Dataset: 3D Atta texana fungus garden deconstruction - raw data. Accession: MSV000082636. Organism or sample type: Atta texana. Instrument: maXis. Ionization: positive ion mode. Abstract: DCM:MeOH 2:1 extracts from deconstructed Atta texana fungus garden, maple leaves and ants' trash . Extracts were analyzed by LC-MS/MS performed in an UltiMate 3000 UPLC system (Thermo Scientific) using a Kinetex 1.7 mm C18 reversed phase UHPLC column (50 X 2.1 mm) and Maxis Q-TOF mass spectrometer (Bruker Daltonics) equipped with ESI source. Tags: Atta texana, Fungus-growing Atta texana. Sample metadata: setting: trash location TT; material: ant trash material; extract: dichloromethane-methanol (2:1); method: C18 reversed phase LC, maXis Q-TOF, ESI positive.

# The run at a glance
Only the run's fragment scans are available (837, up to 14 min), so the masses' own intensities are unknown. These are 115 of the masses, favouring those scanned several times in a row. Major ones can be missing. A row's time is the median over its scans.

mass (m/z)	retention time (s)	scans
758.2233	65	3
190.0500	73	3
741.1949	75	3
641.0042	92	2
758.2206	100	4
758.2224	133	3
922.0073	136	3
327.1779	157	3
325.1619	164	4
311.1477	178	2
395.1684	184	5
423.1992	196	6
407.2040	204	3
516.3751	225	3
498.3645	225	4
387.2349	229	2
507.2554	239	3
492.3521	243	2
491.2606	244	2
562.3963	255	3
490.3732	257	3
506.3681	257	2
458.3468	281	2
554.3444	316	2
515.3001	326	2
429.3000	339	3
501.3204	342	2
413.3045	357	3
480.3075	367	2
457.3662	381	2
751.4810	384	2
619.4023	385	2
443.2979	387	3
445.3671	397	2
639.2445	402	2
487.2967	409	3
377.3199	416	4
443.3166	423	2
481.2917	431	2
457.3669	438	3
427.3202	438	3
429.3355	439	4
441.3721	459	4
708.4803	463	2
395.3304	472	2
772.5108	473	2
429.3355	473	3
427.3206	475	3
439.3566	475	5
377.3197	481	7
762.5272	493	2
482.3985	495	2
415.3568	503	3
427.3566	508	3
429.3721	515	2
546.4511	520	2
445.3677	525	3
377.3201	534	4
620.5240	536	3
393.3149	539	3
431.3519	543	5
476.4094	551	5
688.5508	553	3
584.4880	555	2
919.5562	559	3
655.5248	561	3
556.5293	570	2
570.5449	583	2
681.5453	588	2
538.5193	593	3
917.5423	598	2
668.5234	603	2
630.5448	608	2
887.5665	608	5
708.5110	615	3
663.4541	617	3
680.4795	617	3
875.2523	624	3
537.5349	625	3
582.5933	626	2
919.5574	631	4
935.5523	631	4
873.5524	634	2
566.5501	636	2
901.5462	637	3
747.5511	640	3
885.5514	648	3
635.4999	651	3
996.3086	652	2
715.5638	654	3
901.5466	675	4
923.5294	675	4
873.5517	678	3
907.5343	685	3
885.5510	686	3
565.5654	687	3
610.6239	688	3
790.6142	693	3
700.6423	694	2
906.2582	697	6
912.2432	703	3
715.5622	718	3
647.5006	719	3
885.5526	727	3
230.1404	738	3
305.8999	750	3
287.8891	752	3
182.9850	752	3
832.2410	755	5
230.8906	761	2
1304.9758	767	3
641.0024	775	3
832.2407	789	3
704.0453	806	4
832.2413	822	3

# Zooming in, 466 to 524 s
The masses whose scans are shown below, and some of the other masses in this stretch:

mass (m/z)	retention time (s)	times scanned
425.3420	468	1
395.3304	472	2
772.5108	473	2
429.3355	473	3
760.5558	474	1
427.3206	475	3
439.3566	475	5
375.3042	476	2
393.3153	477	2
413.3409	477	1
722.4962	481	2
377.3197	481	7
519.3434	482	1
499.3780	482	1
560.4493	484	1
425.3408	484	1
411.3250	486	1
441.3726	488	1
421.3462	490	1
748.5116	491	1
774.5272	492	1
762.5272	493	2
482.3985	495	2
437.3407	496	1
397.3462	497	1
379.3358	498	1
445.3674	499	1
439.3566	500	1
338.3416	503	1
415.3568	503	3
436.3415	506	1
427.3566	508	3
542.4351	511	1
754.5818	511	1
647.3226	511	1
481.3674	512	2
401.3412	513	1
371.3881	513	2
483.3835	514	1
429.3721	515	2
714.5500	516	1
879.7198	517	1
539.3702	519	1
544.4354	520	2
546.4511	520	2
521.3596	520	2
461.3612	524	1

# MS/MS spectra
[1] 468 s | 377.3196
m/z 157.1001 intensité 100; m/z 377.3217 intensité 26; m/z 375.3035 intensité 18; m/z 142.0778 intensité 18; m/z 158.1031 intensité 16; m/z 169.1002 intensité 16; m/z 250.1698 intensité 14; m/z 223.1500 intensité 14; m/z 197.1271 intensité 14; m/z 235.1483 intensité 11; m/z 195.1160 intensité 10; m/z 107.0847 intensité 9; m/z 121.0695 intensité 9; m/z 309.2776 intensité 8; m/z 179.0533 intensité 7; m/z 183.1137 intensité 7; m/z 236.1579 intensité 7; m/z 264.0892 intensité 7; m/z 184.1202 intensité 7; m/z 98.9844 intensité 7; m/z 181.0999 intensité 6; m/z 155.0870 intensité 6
Tentative composition C28H41+. (p = 0.52).
Annotated peaks:
107.0847: C8H11+
142.0778: C11H10+•
157.1001: C12H13+
169.1002: C13H13+
195.1160: C15H15+ loss of C13H26
235.1483: C18H19+ loss of C10H22
377.3217: C28H41+ precursor

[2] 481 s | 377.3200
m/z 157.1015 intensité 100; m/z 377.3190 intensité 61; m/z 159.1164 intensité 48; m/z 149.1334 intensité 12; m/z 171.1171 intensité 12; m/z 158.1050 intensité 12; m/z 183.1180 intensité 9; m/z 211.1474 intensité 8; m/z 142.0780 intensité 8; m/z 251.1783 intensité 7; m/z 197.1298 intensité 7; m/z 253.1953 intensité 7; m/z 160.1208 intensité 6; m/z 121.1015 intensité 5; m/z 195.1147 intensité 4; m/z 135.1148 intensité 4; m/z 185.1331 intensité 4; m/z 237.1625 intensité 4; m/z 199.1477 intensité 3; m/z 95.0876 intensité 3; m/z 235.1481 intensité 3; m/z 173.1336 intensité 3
Tentative composition C28H41+. (p = 0.75).
Annotated peaks:
121.1015: C9H13+
157.1015: C12H13+
159.1164: C12H15+
171.1171: C13H15+
185.1331: C14H17+ loss of C14H24
211.1474: C16H19+ loss of C12H22
251.1783: C19H23+ loss of C9H18
253.1953: C19H25+ loss of C9H16
377.3190: C28H41+ precursor

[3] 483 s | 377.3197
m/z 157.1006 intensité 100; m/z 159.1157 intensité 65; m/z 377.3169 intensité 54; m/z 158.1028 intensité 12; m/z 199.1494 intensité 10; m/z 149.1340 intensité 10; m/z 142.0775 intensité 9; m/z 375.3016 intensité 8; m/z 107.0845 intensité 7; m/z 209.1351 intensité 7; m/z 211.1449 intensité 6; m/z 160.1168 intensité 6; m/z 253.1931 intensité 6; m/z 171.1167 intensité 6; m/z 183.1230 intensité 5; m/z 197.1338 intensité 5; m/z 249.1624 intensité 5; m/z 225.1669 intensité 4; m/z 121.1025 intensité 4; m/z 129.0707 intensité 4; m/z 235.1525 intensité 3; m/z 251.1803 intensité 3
Fragments with one fitting formula: 171.1167 C13H15+, 157.1006 C12H13+.

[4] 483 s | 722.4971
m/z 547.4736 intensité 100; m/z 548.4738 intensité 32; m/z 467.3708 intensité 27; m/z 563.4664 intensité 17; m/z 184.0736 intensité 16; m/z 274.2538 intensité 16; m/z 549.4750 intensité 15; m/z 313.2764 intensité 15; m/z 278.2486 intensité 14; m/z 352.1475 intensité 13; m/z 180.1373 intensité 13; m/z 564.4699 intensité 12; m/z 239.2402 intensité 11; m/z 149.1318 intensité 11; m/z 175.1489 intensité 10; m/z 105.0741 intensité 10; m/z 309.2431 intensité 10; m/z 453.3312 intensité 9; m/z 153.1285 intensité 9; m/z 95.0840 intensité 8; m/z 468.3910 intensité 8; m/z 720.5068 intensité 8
Fragments with one fitting formula: 149.1318 C11H17+.

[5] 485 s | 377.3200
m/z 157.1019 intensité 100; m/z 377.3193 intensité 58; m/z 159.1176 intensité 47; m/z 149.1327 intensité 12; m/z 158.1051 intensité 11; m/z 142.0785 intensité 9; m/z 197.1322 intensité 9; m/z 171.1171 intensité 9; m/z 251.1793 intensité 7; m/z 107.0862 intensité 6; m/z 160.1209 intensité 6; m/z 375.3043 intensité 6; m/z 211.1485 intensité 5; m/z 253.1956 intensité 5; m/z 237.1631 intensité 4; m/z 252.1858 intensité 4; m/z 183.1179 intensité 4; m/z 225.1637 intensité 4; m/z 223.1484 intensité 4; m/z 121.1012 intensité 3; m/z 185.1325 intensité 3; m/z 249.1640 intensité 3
Tentative composition C28H41+. (p = 0.75).
Annotated peaks:
107.0862: C8H11+
149.1327: C11H17+
157.1019: C12H13+
159.1176: C12H15+
171.1171: C13H15+
197.1322: C15H17+ loss of C13H24
211.1485: C16H19+ loss of C12H22
237.1631: C18H21+ loss of C10H20
251.1793: C19H23+ loss of C9H18
253.1956: C19H25+ loss of C9H16
377.3193: C28H41+ precursor

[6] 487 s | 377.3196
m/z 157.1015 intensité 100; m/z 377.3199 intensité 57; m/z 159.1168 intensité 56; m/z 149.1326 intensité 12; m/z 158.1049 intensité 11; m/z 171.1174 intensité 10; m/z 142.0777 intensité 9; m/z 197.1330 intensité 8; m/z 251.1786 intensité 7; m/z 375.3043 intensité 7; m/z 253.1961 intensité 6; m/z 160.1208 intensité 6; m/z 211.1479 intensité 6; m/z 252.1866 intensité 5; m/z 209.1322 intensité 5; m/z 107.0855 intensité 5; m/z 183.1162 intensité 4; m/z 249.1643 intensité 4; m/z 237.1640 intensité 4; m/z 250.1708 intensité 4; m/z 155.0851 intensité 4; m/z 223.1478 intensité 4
Tentative composition C28H41+. (p = 0.75).
Annotated peaks:
107.0855: C8H11+
149.1326: C11H17+
157.1015: C12H13+
159.1168: C12H15+
171.1174: C13H15+
183.1162: C14H15+ loss of C14H26
197.1330: C15H17+ loss of C13H24
209.1322: C16H17+ loss of C12H24
211.1479: C16H19+ loss of C12H22
237.1640: C18H21+ loss of C10H20
249.1643: C19H21+ loss of C9H20
251.1786: C19H23+ loss of C9H18
253.1961: C19H25+ loss of C9H16
377.3199: C28H41+ precursor

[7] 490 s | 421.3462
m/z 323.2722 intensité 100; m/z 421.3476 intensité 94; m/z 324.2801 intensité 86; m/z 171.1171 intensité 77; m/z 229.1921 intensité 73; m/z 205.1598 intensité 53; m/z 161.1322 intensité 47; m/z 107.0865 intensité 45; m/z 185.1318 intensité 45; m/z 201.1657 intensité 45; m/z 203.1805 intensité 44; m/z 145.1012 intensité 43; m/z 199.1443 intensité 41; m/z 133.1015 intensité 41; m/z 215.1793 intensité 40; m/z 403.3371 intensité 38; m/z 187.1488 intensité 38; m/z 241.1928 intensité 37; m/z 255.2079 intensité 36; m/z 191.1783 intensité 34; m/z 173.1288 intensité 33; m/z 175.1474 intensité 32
Ion formula C30H45O+; adduct and structure open. (p = 0.91).
Annotated peaks:
133.1015: C10H13+
145.1012: C11H13+
161.1322: C12H17+
171.1171: C13H15+
175.1474: C13H19+
185.1318: C14H17+
187.1488: C14H19+
191.1783: C14H23+
215.1793: C16H23+
323.2722: C24H35+ loss of C6H10O
324.2801: C24H36+•
403.3371: C30H43+ loss of H2O
421.3476: C30H45O+ precursor

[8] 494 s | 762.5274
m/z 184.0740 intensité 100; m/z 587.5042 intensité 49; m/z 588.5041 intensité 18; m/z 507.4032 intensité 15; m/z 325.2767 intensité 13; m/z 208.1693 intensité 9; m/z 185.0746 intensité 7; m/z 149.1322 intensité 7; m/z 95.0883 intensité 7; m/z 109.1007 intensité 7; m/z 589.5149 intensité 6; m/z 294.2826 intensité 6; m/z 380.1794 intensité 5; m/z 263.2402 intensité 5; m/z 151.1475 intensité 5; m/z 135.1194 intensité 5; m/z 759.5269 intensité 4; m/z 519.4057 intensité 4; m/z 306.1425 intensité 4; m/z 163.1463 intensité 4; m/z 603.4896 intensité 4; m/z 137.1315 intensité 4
Tentatively the lipid PS 34:1 (C40H76NO10P, [M+H]+). (p = 0.69).
Annotated peaks:
109.1007: C8H13+
149.1322: C11H17+
151.1475: C11H19+
184.0740: C5H15NO4P+
208.1693: C13H22NO+
325.2767: C23H35N+•
507.4032: C31H55O5+
519.4057: C32H55O5+
587.5042: C38H67O4+

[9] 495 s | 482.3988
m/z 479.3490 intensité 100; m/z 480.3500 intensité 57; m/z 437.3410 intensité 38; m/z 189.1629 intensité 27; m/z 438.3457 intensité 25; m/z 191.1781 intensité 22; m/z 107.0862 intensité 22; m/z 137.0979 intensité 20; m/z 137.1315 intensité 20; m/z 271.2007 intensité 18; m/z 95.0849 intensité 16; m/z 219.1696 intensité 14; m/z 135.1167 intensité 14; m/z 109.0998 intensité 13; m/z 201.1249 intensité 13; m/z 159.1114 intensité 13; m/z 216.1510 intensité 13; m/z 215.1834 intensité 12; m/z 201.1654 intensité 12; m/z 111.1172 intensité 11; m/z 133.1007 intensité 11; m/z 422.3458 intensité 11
Tentative composition C32H52NO2+. This ion alone may not settle the call.

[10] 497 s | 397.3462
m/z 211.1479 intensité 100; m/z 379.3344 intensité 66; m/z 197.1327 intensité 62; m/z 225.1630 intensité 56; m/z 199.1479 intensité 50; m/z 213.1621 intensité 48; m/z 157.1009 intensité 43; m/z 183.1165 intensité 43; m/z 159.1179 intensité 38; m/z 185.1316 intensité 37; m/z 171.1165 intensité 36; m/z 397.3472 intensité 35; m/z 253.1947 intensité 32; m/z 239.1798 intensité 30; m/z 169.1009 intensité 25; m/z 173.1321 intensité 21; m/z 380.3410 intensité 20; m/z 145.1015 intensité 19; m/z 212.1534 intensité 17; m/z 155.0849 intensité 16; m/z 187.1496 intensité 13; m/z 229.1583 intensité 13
Ion formula C28H45O+; adduct and structure open. (p = 1.00). Likely class: Steroids and steroid derivatives.
Annotated peaks:
145.1015: C11H13+
155.0849: C12H11+
157.1009: C12H13+
169.1009: C13H13+
171.1165: C13H15+
173.1321: C13H17+
183.1165: C14H15+
185.1316: C14H17+
197.1327: C15H17+
199.1479: C15H19+ loss of C13H26O
211.1479: C16H19+ loss of C12H26O
225.1630: C17H21+ loss of C11H24O
229.1583: C16H21O+ loss of C12H24
239.1798: C18H23+ loss of C10H22O
253.1947: C19H25+ loss of C9H20O
379.3344: C28H43+ loss of H2O
397.3472: C28H45O+ precursor

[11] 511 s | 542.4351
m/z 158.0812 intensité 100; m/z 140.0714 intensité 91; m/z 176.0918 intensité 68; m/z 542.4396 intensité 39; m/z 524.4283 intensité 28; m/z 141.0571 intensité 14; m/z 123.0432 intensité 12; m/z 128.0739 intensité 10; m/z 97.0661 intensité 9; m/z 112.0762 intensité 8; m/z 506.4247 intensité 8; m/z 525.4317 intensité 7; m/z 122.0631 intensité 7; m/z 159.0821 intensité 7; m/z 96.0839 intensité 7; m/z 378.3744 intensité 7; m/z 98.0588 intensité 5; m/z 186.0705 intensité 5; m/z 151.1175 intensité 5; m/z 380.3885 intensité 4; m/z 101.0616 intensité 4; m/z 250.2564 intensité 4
Fragments with one fitting formula: 158.0812 C7H12NO3+, 112.0762 C6H10NO+.

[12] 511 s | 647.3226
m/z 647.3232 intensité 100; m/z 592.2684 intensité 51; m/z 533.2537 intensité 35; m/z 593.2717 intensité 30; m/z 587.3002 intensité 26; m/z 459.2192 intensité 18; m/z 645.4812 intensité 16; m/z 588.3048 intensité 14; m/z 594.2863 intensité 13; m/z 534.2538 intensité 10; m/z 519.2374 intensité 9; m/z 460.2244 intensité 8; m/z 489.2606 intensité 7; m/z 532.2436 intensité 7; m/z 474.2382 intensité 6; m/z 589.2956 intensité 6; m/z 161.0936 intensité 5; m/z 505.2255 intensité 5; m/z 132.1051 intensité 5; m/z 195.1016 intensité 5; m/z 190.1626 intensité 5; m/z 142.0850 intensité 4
Precursor loses C2H4O2 to 587.3002.

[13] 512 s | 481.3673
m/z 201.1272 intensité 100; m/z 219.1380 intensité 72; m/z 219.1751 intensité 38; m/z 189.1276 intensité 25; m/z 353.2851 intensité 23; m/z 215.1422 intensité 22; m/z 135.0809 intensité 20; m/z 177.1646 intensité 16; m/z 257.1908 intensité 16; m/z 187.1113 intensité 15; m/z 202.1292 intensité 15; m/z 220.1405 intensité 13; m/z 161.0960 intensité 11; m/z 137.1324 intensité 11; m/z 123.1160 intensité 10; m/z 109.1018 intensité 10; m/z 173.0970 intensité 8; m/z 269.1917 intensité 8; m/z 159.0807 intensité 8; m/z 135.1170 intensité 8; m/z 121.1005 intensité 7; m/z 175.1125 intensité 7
Tentative composition C32H49O3+. (p = 0.82).
Annotated peaks:
109.1018: C8H13+
121.1005: C9H13+
123.1160: C9H15+
135.0809: C9H11O+
135.1170: C10H15+
137.1324: C10H17+
159.0807: C11H11O+
161.0960: C11H13O+
175.1125: C12H15O+
187.1113: C13H15O+
189.1276: C13H17O+
201.1272: C14H17O+
215.1422: C15H19O+
219.1380: C14H19O2+
219.1751: C15H23O+
257.1908: C18H25O+
353.2851: C25H37O+ loss of C7H12O2

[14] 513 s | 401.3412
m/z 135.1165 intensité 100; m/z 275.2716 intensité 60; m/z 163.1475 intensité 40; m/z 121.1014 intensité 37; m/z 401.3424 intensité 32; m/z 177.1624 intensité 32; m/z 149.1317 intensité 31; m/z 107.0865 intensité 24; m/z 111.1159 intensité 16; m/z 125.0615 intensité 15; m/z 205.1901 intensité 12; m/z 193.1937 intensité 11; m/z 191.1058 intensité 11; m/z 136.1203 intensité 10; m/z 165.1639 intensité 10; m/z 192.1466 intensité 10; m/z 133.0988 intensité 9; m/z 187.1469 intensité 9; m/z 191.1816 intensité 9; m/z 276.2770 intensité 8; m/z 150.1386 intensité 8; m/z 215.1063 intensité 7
Ion C27H45O2+, likely [M+H]+ of C27H44O2; structure open. (p = 0.78).
Annotated peaks:
111.1159: C8H15+
121.1014: C9H13+
135.1165: C10H15+
149.1317: C11H17+
163.1475: C12H19+
165.1639: C12H21+
191.1058: C12H15O2+
275.2716: C20H35+ loss of C7H10O2
401.3424: C27H45O2+ precursor

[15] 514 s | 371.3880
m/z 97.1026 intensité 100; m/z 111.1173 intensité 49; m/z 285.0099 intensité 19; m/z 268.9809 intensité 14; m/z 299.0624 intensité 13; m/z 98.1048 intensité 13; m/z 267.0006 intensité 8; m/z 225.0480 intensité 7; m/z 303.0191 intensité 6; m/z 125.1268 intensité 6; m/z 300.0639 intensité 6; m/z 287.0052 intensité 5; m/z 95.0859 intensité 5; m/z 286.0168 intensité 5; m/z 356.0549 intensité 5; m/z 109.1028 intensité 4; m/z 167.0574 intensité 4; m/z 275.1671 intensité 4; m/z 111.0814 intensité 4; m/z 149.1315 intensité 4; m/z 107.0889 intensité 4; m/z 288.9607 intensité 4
Tentative composition C24H51O2+.

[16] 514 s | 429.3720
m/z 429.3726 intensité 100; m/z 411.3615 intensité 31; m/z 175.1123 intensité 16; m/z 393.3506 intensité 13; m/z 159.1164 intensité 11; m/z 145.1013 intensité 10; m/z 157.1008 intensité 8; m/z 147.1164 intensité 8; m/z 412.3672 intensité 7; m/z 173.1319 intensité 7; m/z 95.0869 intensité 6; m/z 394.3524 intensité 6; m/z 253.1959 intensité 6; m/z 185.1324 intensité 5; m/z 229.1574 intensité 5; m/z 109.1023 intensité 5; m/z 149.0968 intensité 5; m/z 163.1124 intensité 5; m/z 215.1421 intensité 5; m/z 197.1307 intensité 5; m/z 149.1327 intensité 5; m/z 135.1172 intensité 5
Tentatively CCC(CCC(C)C1CCC2C3C(=O)C=C4CC(O)CCC4(C)C3CCC12C)C(C)C or a related isomer (C29H48O2, [M+H]+). (p = 0.50).
Structure candidates for C29H48O2 [M+H]+, most likely first:
0.24 CCC(CCC(C)C1CCC2C3C(=O)C=C4CC(O)CCC4(C)C3CCC12C)C(C)C
0.10 6alpha-hydroxystigmast-4-en-3-one, CCC(CCC(C)C1CCC2C3CC(O)C4=CC(=O)CCC4(C)C3CCC12C)C(C)C
0.05 CCC(CCC(C)C1CCC2C3C(C=O)=C4CC(O)CCC4(C)C3CCC12C)C(C)C
0.61 none of these
Annotated peaks:
135.1172: C10H15+
145.1013: C11H13+
147.1164: C11H15+
149.0968: C10H13O+
149.1327: C11H17+
157.1008: C12H13+
159.1164: C12H15+
163.1124: C11H15O+
173.1319: C13H17+
175.1123: C12H15O+
185.1324: C14H17+
215.1421: C15H19O+
229.1574: C16H21O+
393.3506: C29H45+ loss of 2 H2O
411.3615: C29H47O+ loss of H2O
429.3726: C29H49O2+ precursor

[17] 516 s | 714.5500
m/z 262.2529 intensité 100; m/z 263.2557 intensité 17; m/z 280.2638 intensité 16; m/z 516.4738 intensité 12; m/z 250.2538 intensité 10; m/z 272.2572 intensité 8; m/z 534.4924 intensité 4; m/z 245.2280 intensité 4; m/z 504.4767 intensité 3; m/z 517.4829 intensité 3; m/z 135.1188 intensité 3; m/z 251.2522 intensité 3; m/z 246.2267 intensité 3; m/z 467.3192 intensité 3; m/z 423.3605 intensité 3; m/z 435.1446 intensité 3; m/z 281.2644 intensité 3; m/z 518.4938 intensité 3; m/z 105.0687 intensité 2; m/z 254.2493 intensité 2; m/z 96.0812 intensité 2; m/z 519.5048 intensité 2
Tentatively the lipid HexCer 34:2;O3 (C40H75NO9, [M+H]+). (p = 0.51).
Annotated peaks:
250.2538: C17H32N+
262.2529: C18H32N+
272.2572: C16H34NO2+
280.2638: C18H34NO+

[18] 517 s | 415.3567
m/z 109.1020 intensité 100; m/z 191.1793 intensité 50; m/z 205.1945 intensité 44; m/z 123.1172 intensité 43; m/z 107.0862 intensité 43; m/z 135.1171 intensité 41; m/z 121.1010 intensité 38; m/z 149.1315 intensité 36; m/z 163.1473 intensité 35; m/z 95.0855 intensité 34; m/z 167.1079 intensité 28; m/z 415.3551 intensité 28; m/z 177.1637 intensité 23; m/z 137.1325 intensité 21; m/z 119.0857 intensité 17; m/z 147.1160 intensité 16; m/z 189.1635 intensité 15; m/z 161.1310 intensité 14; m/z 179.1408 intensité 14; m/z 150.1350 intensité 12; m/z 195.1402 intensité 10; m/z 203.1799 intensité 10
Ion C28H47O2+, likely [M+H]+ of C28H46O2; structure open. (p = 0.80).
Annotated peaks:
95.0855: C7H11+
107.0862: C8H11+
109.1020: C8H13+
119.0857: C9H11+
121.1010: C9H13+
123.1172: C9H15+
135.1171: C10H15+
137.1325: C10H17+
147.1160: C11H15+
149.1315: C11H17+
163.1473: C12H19+
177.1637: C13H21+
189.1635: C14H21+
191.1793: C14H23+
203.1799: C15H23+
205.1945: C15H25+
415.3551: C28H47O2+ precursor

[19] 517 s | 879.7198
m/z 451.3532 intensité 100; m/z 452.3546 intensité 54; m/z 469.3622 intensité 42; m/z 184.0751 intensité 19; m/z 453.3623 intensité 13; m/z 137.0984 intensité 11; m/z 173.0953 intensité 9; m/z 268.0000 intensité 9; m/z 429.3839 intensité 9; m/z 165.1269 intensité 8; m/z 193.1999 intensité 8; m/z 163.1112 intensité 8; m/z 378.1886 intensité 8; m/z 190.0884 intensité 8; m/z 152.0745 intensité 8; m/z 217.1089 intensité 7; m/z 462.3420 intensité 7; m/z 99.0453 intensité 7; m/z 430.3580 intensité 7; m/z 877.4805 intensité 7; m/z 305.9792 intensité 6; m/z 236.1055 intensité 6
Comes out with scan 16, and the two masses fit one molecule, C29H48O2, as [M+H]+ there and [2M+Na]+ here. The ion is then C58H96NaO4+.

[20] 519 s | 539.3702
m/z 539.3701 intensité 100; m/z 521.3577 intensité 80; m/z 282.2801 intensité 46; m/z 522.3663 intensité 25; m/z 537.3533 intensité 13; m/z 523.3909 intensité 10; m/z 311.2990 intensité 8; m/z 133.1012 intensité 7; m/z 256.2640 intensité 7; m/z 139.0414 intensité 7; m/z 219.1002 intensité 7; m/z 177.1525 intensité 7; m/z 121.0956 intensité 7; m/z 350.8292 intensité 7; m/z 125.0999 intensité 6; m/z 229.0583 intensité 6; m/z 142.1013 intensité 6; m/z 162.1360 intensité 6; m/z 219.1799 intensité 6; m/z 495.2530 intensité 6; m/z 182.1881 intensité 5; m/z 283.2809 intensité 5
Fragments with one fitting formula: 133.1012 C10H13+.

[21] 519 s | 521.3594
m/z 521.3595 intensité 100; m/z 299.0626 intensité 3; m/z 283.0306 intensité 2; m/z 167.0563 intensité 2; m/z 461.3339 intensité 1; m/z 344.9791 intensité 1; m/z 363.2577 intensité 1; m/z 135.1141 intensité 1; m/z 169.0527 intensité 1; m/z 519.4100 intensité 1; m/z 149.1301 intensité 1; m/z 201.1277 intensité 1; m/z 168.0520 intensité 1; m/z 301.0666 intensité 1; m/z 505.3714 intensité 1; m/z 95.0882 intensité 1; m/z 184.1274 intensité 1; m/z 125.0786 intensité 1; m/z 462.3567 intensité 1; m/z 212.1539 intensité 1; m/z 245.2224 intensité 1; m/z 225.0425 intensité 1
Tentative composition C32H50NaO4+.

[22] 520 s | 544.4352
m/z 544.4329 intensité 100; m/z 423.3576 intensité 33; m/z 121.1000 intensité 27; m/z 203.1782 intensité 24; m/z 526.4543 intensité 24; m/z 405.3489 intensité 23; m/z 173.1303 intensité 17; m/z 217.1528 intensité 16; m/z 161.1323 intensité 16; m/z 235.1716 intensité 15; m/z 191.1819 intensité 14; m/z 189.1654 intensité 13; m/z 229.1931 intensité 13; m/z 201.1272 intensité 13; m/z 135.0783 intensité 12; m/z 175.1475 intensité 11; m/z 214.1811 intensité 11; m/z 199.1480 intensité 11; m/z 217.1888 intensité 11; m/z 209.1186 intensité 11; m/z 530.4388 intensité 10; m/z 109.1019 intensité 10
Tentative composition C34H58NO4+.

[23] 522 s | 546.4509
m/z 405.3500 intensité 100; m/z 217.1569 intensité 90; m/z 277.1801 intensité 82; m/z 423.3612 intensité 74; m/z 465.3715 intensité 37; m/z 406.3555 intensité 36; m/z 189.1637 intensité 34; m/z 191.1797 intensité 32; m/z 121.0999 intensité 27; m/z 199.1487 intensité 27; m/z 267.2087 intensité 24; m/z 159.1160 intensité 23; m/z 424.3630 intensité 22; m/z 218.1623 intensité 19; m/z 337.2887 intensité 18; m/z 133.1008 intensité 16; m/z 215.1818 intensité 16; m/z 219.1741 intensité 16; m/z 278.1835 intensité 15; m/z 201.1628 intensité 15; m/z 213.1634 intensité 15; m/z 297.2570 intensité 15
Ion C34H60NO4+, likely [M+NH4]+ of C34H56O4; structure open.

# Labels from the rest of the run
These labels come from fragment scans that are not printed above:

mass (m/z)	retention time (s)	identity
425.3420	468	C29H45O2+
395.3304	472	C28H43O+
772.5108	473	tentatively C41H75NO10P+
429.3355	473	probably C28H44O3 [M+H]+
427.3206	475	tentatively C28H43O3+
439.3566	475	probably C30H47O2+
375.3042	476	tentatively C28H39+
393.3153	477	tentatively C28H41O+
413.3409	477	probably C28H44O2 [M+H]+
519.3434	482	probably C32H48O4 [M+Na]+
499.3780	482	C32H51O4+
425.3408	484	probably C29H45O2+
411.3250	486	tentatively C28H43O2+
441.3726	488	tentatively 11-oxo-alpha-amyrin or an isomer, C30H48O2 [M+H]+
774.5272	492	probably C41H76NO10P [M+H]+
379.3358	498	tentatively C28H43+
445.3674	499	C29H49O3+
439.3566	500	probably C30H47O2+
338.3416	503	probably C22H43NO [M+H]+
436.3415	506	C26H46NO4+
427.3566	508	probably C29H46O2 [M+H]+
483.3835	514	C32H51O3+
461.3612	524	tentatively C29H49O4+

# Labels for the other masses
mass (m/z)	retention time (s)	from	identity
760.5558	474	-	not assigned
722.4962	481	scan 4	not assigned
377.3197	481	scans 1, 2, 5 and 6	tentatively C28H41+
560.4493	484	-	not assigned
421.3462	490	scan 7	C30H45O+
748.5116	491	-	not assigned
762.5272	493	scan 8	tentatively PS 34:1, C40H76NO10P [M+H]+
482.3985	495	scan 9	tentatively C32H52NO2+
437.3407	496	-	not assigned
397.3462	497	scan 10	C28H45O+
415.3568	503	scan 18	probably C28H46O2 [M+H]+
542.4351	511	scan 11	not assigned
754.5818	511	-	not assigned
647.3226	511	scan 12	not assigned
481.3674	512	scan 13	tentatively C32H49O3+
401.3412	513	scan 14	probably C27H44O2 [M+H]+
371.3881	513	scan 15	tentatively C24H51O2+
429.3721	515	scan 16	tentatively CCC(CCC(C)C1CCC2C3C(=O)C=C4CC(O)CCC4(C)C3CCC12C)C(C)C or an isomer, C29H48O2 [M+H]+
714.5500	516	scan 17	tentatively HexCer 34:2;O3, C40H75NO9 [M+H]+
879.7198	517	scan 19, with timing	probably [2M+Na]+ of the molecule that gives 429.3721 (C29H48O2)
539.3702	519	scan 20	not assigned
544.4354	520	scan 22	tentatively C34H58NO4+
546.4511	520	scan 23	probably C34H56O4 [M+NH4]+
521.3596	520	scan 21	tentatively C32H50NaO4+

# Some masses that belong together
- At 515 s, 2 masses probably come from one molecule, tentatively CCC(CCC(C)C1CCC2C3C(=O)C=C4CC(O)CCC4(C)C3CCC12C)C(C)C or an isomer (C29H48O2): 429.3721 [M+H]+ and 879.7198 [2M+Na]+.